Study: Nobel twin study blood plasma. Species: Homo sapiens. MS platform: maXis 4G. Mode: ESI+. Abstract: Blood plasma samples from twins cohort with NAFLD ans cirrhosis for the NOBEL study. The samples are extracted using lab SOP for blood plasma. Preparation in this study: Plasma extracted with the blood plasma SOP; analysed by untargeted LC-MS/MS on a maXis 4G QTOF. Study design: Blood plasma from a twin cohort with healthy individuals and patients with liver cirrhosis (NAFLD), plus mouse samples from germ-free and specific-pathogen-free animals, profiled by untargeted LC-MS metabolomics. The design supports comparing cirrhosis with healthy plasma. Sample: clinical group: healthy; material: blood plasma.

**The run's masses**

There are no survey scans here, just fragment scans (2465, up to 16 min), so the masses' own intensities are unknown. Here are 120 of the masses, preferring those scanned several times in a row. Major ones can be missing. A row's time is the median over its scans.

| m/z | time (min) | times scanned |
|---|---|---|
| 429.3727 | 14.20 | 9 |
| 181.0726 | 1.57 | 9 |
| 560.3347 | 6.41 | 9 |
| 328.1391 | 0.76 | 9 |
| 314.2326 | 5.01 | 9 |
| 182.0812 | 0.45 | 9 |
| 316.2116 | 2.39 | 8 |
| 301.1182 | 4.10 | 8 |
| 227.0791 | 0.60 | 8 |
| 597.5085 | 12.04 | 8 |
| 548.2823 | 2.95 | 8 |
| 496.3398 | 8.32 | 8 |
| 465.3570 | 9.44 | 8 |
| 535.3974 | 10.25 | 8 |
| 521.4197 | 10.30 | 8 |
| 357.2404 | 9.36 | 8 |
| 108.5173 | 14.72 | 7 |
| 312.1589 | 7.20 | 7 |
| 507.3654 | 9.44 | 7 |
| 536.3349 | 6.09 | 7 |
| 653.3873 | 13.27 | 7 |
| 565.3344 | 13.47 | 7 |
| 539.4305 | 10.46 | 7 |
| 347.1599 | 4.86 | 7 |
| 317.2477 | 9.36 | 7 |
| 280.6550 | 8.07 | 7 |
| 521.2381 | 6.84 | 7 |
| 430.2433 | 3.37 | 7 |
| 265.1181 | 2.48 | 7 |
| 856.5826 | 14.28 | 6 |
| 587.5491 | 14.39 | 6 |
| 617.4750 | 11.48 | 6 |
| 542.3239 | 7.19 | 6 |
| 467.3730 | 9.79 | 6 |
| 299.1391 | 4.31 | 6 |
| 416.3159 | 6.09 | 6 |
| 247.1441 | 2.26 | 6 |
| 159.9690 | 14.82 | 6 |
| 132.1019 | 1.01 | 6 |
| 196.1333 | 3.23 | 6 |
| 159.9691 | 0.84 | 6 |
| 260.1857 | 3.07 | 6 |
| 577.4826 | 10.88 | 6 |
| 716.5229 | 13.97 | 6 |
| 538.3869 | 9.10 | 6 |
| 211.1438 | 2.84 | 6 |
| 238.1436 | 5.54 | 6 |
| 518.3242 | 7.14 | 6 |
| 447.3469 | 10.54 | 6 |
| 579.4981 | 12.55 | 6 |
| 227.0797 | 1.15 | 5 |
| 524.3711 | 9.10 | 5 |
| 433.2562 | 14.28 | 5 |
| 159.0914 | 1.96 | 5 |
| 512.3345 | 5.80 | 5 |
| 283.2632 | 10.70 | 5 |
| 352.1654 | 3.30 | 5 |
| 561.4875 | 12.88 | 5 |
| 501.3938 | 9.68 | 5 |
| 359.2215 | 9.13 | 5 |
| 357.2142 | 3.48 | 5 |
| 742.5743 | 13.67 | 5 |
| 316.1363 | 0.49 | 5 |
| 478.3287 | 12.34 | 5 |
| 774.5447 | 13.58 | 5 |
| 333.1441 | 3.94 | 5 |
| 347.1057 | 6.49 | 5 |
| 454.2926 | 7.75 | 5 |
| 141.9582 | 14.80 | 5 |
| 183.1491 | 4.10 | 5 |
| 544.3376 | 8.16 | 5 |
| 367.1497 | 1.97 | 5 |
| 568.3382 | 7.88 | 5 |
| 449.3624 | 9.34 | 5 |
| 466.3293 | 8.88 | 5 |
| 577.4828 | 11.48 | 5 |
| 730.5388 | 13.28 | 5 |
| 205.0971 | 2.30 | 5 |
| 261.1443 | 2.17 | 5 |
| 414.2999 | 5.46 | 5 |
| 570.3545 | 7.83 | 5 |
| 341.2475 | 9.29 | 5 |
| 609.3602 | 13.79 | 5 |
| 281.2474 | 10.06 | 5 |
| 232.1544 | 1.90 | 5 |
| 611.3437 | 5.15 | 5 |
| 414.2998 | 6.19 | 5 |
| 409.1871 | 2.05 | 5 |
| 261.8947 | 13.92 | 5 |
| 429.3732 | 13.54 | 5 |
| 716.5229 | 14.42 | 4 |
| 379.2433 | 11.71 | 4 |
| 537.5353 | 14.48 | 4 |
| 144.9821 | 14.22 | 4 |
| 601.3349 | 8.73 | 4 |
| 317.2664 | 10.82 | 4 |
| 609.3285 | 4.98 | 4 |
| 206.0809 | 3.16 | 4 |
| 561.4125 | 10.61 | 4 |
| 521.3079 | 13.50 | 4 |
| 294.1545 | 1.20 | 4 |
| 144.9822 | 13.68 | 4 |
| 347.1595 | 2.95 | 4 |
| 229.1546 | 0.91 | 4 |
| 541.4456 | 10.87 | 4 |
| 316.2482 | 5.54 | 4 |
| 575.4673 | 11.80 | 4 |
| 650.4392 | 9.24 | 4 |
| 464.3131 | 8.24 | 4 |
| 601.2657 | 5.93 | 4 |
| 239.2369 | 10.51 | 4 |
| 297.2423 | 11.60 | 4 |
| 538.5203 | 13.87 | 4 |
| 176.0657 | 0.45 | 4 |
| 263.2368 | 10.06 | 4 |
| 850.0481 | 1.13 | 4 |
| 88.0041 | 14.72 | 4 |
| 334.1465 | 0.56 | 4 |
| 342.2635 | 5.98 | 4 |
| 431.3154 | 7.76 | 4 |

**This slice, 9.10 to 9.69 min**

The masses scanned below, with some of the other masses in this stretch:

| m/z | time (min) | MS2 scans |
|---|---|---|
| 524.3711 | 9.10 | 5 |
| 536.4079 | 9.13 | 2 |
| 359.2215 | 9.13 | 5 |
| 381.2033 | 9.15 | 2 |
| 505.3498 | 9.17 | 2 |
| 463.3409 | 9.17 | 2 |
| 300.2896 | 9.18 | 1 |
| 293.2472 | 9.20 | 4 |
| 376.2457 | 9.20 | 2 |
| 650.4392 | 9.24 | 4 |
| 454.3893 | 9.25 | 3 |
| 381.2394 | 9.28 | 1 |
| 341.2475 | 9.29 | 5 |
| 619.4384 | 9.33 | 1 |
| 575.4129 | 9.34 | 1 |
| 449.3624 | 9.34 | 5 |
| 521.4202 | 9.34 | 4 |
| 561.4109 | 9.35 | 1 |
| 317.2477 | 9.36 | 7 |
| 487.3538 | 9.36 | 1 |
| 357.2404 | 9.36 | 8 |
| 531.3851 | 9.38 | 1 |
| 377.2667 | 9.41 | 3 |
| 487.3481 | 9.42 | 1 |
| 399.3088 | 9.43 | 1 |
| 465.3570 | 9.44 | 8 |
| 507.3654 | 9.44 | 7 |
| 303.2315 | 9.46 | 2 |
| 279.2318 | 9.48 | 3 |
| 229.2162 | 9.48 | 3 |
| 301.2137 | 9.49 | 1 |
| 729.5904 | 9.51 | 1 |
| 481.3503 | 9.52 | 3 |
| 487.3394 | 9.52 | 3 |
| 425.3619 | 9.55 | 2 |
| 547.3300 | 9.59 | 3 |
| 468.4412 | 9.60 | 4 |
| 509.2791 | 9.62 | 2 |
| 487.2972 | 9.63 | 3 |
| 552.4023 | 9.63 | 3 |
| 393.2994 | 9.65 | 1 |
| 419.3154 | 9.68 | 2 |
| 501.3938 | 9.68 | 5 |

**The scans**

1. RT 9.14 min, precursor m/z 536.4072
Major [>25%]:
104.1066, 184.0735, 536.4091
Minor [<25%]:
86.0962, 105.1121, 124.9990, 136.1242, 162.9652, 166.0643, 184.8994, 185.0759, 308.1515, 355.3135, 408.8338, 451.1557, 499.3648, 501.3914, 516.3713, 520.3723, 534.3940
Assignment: Tentatively the lipid LPC O-20:1 (C28H58NO6P, [M+H]+). Confidence 0.54.
Peak assignments: 86.0962 C5H12N+ | 104.1066 C5H14NO+ | 124.9990 C2H6O4P+ | 184.0735 C5H15NO4P+ | 536.4091 C28H59NO6P+ (precursor)

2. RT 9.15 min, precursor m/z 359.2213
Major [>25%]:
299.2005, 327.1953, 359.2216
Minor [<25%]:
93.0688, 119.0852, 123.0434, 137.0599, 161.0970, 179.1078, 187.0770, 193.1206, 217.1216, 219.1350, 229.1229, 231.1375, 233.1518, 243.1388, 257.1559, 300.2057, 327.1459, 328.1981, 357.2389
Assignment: C22H31O4+; most likely C22H30O4 as [M+H]+. No structure assigned. Confidence 0.96.
Peak assignments: 119.0852 C9H11+ | 217.1216 C14H17O2+ | 231.1375 C15H19O2+ | 299.2005 C20H27O2+ | 327.1953 C21H27O3+ | 359.2216 C22H31O4+ (precursor)
Candidates for C22H30O4 [M+H]+, with the chance of each: CCCCCc1cc(O)c2c(c1)OC(C)(C)C1=CCCC(C(=O)OC)C12, p=10% | C=C(C(=O)OC)C1CCC(C)=CC1c1c(O)cc(CCCCC)cc1O, p=7% | CCCCCc1cc(O)c2c(c1)OC(C)(C)C1CCC(C(=O)OC)=CC21 (in silico), p=5% | something else, p=78%

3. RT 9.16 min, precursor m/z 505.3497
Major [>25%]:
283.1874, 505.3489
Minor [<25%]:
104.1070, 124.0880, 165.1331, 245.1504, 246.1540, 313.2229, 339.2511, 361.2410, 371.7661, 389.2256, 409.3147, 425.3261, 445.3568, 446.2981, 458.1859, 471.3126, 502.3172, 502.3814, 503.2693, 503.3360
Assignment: Ion formula probably C28H50NaO6+.

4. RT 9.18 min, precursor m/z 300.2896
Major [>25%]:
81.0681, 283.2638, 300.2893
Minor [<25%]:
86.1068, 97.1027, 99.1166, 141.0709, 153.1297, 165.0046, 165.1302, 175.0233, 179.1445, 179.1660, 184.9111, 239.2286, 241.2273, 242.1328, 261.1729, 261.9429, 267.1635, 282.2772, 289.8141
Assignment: The ion is C18H38NO2+.

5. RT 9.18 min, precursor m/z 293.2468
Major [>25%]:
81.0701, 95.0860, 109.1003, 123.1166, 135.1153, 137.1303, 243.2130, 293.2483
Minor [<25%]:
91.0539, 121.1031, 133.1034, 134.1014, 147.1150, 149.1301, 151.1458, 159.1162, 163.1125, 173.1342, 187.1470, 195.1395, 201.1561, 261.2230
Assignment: The ion is C19H33O2+. This scan alone may not settle the call.

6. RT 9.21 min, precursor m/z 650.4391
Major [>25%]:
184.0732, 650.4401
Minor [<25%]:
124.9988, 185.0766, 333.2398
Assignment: Tentatively the lipid PC 25:1;O (C33H64NO9P, [M+H]+). This scan alone may not settle the call. Confidence 0.69.
Peak assignments: 184.0732 C5H15NO4P+ | 650.4401 C33H65NO9P+ (precursor)

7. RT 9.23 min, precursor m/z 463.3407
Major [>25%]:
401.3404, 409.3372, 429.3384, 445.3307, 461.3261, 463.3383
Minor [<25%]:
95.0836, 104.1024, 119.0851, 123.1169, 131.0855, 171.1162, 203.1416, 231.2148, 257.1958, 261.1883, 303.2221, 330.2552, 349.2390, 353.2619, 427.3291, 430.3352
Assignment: Ion formula probably C28H47O5+.

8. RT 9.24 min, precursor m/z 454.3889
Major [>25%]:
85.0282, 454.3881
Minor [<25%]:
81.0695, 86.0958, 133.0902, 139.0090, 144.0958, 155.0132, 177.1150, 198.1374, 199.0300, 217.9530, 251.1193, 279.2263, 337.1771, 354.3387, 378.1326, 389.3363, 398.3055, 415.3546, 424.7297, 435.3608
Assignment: Ion formula probably C27H52NO4+.

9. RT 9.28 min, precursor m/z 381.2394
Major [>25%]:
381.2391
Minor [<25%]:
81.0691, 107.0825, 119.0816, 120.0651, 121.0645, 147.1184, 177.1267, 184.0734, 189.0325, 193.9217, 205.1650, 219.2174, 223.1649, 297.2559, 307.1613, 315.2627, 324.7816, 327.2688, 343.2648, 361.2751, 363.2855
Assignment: Low-mass fragments fit 121.0645 C8H9O+, 120.0651 C4H10NO3+, 119.0816 C4H11N2O2+.

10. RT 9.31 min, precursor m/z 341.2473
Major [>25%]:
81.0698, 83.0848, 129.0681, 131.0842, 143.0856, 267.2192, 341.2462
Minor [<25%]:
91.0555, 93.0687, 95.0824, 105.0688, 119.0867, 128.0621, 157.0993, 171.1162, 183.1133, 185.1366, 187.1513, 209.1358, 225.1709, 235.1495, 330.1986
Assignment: Ion formula probably C23H33O2+. Much of the strong signal is not assigned to this ion.

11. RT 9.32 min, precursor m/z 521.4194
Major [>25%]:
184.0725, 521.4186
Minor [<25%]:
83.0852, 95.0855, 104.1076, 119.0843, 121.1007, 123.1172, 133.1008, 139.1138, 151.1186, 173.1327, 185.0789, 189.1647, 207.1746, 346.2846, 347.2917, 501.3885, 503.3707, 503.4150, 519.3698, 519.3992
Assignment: Low-mass fragments fit 173.1327 C13H17+, 133.1008 C10H13+, 121.1007 C9H13+, 95.0855 C7H11+, 83.0852 C6H11+.

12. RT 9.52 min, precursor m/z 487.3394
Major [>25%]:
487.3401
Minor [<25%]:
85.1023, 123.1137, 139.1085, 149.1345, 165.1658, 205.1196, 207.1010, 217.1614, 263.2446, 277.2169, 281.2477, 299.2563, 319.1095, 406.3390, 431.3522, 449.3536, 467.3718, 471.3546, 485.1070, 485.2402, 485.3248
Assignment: Ion formula probably C30H47O5+. This scan alone may not settle the call.

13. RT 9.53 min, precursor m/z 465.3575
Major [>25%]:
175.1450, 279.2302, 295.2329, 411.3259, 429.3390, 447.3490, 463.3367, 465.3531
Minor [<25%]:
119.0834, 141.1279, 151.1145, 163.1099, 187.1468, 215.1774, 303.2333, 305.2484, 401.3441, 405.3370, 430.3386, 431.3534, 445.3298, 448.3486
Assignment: Mass differences fit 3 H2O to 411.3259, C2H4O2 to 405.3370.

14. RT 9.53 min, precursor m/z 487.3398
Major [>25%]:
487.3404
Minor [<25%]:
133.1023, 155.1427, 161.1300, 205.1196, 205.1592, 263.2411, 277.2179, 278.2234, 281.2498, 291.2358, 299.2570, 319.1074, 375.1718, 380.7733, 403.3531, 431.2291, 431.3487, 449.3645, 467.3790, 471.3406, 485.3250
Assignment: Ion formula probably C30H47O5+. This scan alone may not settle the call.

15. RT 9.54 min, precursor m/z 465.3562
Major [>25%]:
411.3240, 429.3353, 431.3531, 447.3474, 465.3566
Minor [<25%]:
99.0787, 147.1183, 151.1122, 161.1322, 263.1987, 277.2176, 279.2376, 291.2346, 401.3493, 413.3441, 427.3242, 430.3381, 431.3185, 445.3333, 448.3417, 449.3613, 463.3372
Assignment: Ion formula probably C28H49O5+.

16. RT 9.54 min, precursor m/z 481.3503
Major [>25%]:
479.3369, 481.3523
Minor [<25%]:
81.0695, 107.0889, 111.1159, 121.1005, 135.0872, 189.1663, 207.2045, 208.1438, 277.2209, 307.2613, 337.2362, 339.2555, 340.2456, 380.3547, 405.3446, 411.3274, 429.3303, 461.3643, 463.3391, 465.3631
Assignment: Mass differences fit H2O to 463.3391. Low-mass fragments fit 121.1005 C9H13+, 81.0695 C6H9+.

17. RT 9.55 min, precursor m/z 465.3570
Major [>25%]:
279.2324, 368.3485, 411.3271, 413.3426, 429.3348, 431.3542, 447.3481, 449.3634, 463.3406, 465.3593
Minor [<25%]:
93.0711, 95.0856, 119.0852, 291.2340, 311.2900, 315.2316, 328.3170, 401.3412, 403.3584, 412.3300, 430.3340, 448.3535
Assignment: The ion is C28H49O5+.

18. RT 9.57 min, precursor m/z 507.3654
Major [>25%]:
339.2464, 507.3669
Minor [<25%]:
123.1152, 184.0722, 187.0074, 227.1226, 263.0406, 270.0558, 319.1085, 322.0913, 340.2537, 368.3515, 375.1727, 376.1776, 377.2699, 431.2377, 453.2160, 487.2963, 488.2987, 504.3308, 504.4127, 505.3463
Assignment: Ion formula probably C28H52NaO6+. This scan alone may not settle the call.

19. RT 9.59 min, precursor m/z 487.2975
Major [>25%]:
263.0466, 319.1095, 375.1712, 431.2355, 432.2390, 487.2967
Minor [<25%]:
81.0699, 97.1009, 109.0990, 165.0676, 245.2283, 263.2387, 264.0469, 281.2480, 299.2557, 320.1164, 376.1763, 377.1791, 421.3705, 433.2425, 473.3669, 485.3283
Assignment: [M+H]+ of C29H43O4P; best candidate, uncertain: CC(C)(C)c1cc2c(c(C(C)(C)C)c1)OP(=O)(O)Oc1c(cc(C(C)(C)C)cc1C(C)(C)C)C2. Confidence 0.55. Class: Organic phosphoric acids and derivatives.
Peak assignments: 97.1009 C7H13+ | 165.0676 C6H14O3P+ | 263.0466 C13H12O4P+ | 319.1095 C17H20O4P+ | 375.1712 C21H28O4P+ | 487.2967 C29H44O4P+ (precursor)
Candidates for C29H43O4P [M+H]+, with the chance of each: CC(C)(C)c1cc2c(c(C(C)(C)C)c1)OP(=O)(O)Oc1c(cc(C(C)(C)C)cc1C(C)(C)C)C2, p=55% | COP1(=O)Oc2c(cc(C(C)(C)C)cc2C(C)(C)C)-c2cc(C(C)(C)C)cc(C(C)(C)C)c2O1, p=3% | CC(C)(C)c1cc(C(C)(C)C)c2cc1Cc1cc(c(C(C)(C)C)cc1C(C)(C)C)OP(=O)(O)O2, p=3% | something else, p=39%

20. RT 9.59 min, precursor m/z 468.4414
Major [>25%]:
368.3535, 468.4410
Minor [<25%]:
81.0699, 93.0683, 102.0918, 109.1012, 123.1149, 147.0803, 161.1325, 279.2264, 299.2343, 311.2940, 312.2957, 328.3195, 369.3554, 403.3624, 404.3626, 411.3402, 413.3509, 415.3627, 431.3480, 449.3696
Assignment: Ion formula probably C29H58NO3+.

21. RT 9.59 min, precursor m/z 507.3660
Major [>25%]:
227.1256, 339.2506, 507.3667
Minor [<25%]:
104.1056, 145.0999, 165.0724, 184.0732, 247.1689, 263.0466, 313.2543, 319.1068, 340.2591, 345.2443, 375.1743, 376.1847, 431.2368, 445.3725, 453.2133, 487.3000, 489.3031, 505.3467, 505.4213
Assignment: Ion formula probably C28H52NaO6+. This scan alone may not settle the call.

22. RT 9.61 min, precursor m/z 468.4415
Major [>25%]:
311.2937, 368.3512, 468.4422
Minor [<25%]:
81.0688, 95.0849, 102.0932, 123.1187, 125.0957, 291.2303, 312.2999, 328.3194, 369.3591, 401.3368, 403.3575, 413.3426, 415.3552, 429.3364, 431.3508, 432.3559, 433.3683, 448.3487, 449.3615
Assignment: Ion formula probably C29H58NO3+. Confidence 0.80.
Peak assignments: 81.0688 C6H9+ | 95.0849 C7H11+ | 125.0957 C8H13O+ | 311.2937 C20H39O2+ | 328.3194 C20H42NO2+ | 368.3512 C23H46NO2+ | 468.4422 C29H58NO3+ (precursor)
Candidates for C29H57NO3 [M+H]+, with the chance of each: CCCCCCCCCCCCCCCCCC(=O)OCCN1C(C)(C)CC(O)CC1(C)C, p=14% | something else, p=86%

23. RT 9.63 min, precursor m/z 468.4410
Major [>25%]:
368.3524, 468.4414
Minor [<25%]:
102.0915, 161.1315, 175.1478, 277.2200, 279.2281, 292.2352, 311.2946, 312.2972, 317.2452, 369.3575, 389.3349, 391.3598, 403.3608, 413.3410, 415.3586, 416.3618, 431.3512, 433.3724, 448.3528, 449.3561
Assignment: The ion is C29H58NO3+.

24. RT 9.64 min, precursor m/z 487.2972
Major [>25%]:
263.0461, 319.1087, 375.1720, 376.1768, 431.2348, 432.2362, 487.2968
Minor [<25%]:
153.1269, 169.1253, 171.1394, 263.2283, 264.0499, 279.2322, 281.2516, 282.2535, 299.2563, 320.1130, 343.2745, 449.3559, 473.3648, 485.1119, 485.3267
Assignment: [M+H]+ of C29H43O4P; best candidate, uncertain: CC(C)(C)c1cc2c(c(C(C)(C)C)c1)OP(=O)(O)Oc1c(cc(C(C)(C)C)cc1C(C)(C)C)C2. Confidence 0.54. Class: Organic phosphoric acids and derivatives.
Peak assignments: 153.1269 C10H17O+ | 263.0461 C13H12O4P+ | 319.1087 C17H20O4P+ | 375.1720 C21H28O4P+ | 431.2348 C25H36O4P+ | 487.2968 C29H44O4P+ (precursor)
Candidates for C29H43O4P [M+H]+, with the chance of each: CC(C)(C)c1cc2c(c(C(C)(C)C)c1)OP(=O)(O)Oc1c(cc(C(C)(C)C)cc1C(C)(C)C)C2, p=54% | COP1(=O)Oc2c(cc(C(C)(C)C)cc2C(C)(C)C)-c2cc(C(C)(C)C)cc(C(C)(C)C)c2O1, p=3% | CC(C)(C)c1cc(C(C)(C)C)c2cc1Cc1cc(c(C(C)(C)C)cc1C(C)(C)C)OP(=O)(O)O2, p=3% | something else, p=40%

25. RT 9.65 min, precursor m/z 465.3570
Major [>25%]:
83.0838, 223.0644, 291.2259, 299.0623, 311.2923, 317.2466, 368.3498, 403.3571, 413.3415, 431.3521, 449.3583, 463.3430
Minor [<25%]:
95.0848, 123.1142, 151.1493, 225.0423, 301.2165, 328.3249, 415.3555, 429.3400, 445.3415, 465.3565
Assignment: No confident match or formula.

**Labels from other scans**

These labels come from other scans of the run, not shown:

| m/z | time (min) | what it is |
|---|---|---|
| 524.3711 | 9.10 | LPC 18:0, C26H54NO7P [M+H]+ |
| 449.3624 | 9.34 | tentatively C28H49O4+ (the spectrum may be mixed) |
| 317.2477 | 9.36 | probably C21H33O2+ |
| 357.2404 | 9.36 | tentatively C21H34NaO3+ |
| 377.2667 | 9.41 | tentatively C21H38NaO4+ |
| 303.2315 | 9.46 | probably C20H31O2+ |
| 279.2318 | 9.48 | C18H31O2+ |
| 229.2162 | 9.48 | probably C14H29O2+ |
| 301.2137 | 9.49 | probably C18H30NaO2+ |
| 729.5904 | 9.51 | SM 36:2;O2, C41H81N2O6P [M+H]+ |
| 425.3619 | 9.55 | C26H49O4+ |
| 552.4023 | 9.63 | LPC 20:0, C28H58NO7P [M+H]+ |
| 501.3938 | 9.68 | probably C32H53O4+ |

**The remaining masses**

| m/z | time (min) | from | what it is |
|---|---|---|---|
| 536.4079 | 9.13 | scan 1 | tentatively LPC O-20:1, C28H58NO6P [M+H]+ |
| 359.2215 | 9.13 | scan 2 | probably C22H30O4 [M+H]+ |
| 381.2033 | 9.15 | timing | probably [M+Na]+ of the molecule that gives 359.2215 (C22H30O4) |
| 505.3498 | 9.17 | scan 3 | tentatively C28H50NaO6+ |
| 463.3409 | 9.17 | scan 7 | tentatively C28H47O5+ |
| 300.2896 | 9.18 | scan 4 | probably C18H38NO2+ |
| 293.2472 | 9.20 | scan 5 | probably C19H33O2+ |
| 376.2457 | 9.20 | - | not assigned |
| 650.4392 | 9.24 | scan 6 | tentatively PC 25:1;O, C33H64NO9P [M+H]+ |
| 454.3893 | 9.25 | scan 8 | tentatively C27H52NO4+ |
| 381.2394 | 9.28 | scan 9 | not assigned |
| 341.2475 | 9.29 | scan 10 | tentatively C23H33O2+ (the spectrum may be mixed) |
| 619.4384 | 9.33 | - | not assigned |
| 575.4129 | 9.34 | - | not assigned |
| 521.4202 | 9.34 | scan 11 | not assigned |
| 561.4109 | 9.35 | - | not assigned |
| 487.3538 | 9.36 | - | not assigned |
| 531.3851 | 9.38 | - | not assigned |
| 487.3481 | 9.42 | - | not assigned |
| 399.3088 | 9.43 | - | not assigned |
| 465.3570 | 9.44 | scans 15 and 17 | tentatively C28H49O5+ |
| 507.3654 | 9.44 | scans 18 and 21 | tentatively C28H52NaO6+ |
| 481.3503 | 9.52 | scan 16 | not assigned |
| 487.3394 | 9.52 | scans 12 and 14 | tentatively C30H47O5+ |
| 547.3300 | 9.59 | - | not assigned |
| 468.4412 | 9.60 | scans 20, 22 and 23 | tentatively C29H58NO3+ |
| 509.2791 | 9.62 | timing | probably [M+Na]+ of the molecule that gives 487.2972 (C29H43O4P), usually a lab contaminant |
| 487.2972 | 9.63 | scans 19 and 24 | tentatively CC(C)(C)c1cc2c(c(C(C)(C)C)c1)OP(=O)(O)Oc1c(cc(C(C)(C)C)cc1C(C)(C)C)C2, C29H43O4P [M+H]+, usually a lab contaminant |
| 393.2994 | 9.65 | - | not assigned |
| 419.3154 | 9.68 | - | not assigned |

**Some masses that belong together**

- At 9.13 min, 2 masses probably come from one molecule, C22H30O4: 359.2215 [M+H]+ and 381.2033 [M+Na]+.
- At 9.63 min, 2 masses probably come from one molecule, tentatively CC(C)(C)c1cc2c(c(C(C)(C)C)c1)OP(=O)(O)Oc1c(cc(C(C)(C)C)cc1C(C)(C)C)C2 (C29H43O4P), usually a lab contaminant: 487.2972 [M+H]+ and 509.2791 [M+Na]+.